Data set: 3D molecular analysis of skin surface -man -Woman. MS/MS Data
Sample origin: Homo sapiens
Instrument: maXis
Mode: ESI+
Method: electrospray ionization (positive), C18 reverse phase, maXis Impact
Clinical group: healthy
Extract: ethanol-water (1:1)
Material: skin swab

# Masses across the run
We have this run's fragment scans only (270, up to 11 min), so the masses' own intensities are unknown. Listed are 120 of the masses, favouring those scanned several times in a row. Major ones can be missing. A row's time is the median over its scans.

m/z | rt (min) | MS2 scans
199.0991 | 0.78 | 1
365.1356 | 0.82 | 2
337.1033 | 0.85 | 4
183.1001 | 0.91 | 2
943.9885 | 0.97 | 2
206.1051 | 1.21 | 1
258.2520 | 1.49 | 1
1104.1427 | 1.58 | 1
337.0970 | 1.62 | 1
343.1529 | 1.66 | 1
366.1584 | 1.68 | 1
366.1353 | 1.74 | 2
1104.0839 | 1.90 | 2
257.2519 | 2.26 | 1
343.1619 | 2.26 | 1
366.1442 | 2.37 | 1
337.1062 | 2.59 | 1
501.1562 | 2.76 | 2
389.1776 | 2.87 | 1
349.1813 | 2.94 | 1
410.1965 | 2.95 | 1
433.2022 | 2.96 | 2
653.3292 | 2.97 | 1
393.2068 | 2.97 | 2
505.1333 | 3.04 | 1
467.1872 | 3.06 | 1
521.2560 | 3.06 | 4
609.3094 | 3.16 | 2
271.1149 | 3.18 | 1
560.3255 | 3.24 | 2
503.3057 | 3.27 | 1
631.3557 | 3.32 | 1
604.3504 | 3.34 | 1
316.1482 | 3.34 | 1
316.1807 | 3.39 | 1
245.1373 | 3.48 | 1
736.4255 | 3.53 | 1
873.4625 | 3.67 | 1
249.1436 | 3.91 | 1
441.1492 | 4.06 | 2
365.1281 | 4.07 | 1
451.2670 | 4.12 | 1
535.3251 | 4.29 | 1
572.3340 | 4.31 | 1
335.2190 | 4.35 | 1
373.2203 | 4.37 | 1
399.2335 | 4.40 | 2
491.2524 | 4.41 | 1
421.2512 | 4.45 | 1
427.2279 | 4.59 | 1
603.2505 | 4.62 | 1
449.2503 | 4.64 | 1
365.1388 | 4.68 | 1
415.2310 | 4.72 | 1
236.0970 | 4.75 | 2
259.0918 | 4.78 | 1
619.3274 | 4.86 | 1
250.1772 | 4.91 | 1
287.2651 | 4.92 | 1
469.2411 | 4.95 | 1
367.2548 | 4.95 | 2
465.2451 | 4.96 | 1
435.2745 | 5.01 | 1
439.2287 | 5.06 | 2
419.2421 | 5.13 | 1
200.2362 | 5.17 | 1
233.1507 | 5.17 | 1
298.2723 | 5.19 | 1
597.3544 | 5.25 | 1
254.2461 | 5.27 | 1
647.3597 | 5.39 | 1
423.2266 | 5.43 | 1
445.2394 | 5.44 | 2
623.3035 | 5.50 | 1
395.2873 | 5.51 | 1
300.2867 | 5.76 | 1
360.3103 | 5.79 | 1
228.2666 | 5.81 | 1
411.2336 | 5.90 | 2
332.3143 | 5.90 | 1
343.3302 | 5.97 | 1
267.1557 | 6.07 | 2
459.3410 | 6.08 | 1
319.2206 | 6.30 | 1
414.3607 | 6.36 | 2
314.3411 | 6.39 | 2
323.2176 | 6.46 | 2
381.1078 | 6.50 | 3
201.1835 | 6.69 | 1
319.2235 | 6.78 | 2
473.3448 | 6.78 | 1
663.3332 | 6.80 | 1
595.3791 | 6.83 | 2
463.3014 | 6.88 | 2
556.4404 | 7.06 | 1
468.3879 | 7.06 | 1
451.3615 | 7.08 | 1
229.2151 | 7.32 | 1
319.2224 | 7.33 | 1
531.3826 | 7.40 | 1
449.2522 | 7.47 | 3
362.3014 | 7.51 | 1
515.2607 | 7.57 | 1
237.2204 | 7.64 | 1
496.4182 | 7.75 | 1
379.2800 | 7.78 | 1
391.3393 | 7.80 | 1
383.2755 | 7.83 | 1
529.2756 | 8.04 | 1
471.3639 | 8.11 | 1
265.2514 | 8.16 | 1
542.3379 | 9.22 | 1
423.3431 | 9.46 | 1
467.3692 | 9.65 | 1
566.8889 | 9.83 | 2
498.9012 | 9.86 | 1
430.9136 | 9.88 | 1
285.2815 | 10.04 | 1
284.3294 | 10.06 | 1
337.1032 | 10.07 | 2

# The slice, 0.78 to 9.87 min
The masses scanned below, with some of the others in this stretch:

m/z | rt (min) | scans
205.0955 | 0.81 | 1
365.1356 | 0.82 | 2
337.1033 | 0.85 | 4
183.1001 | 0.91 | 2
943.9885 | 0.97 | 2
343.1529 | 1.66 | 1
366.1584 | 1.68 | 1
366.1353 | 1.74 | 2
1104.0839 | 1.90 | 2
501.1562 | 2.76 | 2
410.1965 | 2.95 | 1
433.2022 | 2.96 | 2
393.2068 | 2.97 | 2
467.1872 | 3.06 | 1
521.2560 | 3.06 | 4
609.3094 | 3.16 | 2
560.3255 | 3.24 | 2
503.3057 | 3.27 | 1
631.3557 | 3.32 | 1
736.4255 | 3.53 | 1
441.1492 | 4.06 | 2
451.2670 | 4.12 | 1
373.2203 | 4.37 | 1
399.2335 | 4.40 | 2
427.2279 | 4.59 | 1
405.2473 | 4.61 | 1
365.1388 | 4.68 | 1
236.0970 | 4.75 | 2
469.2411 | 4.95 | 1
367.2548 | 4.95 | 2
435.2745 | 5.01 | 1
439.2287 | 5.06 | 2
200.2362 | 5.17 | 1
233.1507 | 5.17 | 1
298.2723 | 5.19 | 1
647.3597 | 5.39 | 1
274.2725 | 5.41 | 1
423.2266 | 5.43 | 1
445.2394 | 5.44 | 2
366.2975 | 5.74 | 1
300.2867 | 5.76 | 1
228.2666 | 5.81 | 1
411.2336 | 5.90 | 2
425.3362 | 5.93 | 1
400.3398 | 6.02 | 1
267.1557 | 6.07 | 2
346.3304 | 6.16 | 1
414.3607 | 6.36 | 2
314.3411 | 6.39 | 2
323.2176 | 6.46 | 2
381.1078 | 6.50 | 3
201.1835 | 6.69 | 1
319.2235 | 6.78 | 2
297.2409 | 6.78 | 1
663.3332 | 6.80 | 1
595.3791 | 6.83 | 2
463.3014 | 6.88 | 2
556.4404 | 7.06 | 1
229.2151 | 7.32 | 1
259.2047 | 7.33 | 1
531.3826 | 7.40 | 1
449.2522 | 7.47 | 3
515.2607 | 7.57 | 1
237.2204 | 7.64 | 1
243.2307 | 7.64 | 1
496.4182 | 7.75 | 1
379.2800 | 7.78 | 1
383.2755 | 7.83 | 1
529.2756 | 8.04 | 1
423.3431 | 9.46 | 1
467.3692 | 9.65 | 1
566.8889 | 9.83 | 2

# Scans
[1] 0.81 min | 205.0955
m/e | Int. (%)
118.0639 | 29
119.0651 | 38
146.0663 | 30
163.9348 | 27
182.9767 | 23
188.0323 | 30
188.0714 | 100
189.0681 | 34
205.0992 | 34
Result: Ion formula probably C11H13N2O2+.

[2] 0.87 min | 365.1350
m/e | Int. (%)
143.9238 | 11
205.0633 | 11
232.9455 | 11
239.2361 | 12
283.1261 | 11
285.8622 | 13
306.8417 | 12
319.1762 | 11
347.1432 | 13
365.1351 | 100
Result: Composition C20H22NaO5+; not identified further. This ion alone may not settle the call.

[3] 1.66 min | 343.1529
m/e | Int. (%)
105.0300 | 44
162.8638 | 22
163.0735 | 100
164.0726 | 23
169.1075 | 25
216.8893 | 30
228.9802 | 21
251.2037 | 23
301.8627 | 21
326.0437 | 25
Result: Ion formula probably C20H23O5+. Much of the strong signal is not assigned to this ion.

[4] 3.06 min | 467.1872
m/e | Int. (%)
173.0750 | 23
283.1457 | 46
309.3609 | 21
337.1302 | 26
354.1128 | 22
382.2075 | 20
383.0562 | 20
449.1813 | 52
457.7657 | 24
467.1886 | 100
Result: Ion formula probably C21H32NaO10+. This ion alone may not settle the call.

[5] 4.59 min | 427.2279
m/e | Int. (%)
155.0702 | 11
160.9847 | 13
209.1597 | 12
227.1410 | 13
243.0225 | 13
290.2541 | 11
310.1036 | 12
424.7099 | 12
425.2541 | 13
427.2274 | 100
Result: Ion formula probably C20H36NaO8+. This ion alone may not settle the call.

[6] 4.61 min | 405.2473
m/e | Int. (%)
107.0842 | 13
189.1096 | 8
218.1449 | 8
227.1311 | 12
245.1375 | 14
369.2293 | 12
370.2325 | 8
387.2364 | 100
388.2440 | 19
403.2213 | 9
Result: Ion formula probably C20H37O8+.
Peak formulas, by exact mass:
- 107.0842 C8H11+
- 245.1375 C12H21O5+
- 369.2293 C20H33O6+ (loss of 2 H2O)
- 387.2364 C20H35O7+ (loss of H2O)

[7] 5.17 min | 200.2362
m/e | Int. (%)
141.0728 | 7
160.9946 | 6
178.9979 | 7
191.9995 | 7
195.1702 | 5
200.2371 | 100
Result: Ion formula probably C13H30N+.

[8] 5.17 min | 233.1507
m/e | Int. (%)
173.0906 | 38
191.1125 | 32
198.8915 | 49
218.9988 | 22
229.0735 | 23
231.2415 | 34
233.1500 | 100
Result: Ion formula probably C13H22NaO2+. This ion alone may not settle the call. Much of the strong signal is not assigned to this ion.

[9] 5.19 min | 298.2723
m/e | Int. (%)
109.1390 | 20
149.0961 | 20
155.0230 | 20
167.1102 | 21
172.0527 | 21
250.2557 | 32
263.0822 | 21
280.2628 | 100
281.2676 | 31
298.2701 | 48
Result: Ion formula probably C18H36NO2+. Much of the strong signal is not assigned to this ion.

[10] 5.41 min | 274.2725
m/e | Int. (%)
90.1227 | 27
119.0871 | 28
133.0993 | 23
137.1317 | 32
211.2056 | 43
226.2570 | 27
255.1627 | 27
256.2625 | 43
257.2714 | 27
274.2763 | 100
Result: Ion formula probably C16H36NO2+.

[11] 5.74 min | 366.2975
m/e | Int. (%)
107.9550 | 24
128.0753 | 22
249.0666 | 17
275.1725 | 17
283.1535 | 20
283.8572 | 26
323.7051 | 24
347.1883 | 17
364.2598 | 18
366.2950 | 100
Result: Ion formula probably C20H41NNaO3+. This ion alone may not settle the call.

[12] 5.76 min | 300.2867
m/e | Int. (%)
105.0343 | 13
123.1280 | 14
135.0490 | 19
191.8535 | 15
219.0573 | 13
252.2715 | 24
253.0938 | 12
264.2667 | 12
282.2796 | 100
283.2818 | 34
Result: Ion formula probably C18H38NO2+. Much of the strong signal is not assigned to this ion.

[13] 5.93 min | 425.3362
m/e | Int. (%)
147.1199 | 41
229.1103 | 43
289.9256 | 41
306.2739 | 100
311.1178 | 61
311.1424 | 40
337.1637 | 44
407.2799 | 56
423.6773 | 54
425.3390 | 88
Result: Ion formula probably C24H45N2O4+. A better scan would help confirm this. Much of the strong signal is not assigned to this ion.

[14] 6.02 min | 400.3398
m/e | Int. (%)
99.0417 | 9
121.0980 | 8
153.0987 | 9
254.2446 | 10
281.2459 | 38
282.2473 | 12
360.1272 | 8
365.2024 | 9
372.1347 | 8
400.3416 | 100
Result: Ion formula probably C23H46NO4+. A better scan would help confirm this.

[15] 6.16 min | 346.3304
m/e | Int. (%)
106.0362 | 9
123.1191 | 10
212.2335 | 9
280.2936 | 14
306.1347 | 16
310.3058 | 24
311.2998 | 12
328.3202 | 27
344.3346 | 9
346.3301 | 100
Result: Ion formula probably C20H44NO3+.

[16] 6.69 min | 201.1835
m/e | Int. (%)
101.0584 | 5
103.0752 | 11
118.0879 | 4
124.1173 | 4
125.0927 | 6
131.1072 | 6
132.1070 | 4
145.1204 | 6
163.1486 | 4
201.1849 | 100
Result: Ion formula probably C12H25O2+.

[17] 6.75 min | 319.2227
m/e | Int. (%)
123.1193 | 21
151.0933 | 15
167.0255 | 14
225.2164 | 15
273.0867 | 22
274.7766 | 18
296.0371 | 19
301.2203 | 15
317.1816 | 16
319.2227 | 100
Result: Ion formula probably C18H32NaO3+. This ion alone may not settle the call. Much of the strong signal is not assigned to this ion.

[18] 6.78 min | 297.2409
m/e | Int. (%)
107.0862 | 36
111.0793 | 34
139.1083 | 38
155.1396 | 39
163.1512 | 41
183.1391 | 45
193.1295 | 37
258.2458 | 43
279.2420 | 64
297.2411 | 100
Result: Ion formula probably C18H33O3+. A better scan would help confirm this. Much of the strong signal is not assigned to this ion.

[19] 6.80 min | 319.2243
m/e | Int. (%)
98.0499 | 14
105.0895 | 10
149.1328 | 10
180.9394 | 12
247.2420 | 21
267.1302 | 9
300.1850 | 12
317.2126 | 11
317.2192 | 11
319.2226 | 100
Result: Ion formula probably C18H32NaO3+. This ion alone may not settle the call.

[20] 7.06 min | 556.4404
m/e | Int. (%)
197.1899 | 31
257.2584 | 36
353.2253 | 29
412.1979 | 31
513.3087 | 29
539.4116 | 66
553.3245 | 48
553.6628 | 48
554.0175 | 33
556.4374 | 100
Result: Ion formula probably C28H62NO9+. This ion alone may not settle the call. Much of the strong signal is not assigned to this ion.

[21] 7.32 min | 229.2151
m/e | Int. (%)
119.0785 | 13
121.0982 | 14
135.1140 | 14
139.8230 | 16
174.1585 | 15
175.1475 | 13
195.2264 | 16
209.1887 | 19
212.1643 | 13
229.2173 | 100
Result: Ion formula probably C14H29O2+. A better scan would help confirm this. Much of the strong signal is not assigned to this ion.

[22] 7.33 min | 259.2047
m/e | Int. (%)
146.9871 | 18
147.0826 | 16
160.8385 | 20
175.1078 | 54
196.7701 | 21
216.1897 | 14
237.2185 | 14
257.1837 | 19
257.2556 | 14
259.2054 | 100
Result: Ion formula probably C18H27O+. Much of the strong signal is not assigned to this ion.

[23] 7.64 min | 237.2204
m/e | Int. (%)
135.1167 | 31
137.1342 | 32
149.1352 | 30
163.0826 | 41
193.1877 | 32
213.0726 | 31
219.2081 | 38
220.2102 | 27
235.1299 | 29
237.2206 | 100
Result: Ion formula probably C16H29O+.

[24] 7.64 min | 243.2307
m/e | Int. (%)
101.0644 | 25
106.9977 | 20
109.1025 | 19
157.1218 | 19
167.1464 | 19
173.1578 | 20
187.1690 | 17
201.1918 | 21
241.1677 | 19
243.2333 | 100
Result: Ion formula probably C15H31O2+. A better scan would help confirm this. Much of the strong signal is not assigned to this ion.

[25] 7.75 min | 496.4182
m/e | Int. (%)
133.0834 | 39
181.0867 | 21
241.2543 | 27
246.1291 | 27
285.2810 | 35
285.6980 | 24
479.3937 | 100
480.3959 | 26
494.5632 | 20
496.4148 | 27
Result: Ion formula probably C26H58NO7+. Much of the strong signal is not assigned to this ion.

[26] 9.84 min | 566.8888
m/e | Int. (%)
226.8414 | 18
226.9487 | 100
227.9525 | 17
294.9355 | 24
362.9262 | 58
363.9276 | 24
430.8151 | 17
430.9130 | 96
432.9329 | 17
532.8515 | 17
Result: Likely salt cluster ion.

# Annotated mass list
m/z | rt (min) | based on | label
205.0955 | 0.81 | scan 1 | tentatively C11H13N2O2+
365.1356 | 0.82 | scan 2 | probably C20H22NaO5+
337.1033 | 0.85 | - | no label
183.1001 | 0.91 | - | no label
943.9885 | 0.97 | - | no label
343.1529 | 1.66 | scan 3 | tentatively C20H23O5+ (the spectrum may be mixed)
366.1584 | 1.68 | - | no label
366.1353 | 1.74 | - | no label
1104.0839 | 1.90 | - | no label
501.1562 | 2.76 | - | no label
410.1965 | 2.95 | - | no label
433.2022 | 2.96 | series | probably a PEG-type polymer or detergent, one of a series with steps of C2H4O
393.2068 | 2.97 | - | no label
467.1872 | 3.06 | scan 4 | tentatively C21H32NaO10+
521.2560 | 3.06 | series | probably a PEG-type polymer or detergent, one of a series with steps of C2H4O
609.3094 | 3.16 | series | probably a PEG-type polymer or detergent, one of a series with steps of C2H4O
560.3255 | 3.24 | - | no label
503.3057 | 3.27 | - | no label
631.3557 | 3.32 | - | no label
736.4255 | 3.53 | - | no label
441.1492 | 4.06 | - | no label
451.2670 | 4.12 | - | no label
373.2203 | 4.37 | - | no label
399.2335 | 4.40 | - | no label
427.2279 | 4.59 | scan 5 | tentatively C20H36NaO8+
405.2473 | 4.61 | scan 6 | tentatively C20H37O8+
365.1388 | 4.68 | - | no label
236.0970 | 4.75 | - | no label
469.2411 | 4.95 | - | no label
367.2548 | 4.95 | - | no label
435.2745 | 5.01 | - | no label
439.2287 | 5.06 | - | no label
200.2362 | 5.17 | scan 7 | tentatively C13H30N+
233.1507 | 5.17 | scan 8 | tentatively C13H22NaO2+ (the spectrum may be mixed)
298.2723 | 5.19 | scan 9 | tentatively C18H36NO2+ (the spectrum may be mixed)
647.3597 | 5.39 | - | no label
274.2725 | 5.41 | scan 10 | tentatively C16H36NO2+
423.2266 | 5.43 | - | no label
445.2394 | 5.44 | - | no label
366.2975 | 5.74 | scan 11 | tentatively C20H41NNaO3+
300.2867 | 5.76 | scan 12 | tentatively C18H38NO2+ (the spectrum may be mixed)
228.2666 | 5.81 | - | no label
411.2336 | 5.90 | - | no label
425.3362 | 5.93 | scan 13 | tentatively C24H45N2O4+ (the spectrum may be mixed)
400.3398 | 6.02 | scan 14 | tentatively C23H46NO4+
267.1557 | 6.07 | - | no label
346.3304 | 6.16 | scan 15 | tentatively C20H44NO3+
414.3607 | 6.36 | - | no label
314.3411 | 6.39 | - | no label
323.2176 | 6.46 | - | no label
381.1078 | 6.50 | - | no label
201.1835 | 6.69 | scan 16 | tentatively C12H25O2+
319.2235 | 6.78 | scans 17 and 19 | tentatively C18H32NaO3+ (the spectrum may be mixed)
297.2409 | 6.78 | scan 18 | tentatively C18H33O3+ (the spectrum may be mixed)
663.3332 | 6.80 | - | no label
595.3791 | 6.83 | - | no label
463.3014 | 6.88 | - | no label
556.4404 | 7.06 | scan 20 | tentatively C28H62NO9+ (the spectrum may be mixed)
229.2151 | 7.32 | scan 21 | tentatively C14H29O2+ (the spectrum may be mixed)
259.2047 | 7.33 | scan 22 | tentatively C18H27O+ (the spectrum may be mixed)
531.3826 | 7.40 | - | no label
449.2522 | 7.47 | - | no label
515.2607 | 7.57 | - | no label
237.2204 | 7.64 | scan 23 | tentatively C16H29O+
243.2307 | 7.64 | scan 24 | tentatively C15H31O2+ (the spectrum may be mixed)
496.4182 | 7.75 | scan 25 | tentatively C26H58NO7+ (the spectrum may be mixed)
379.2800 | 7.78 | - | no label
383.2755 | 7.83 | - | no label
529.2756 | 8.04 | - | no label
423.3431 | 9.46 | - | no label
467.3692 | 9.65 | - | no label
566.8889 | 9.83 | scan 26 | probably a salt cluster ion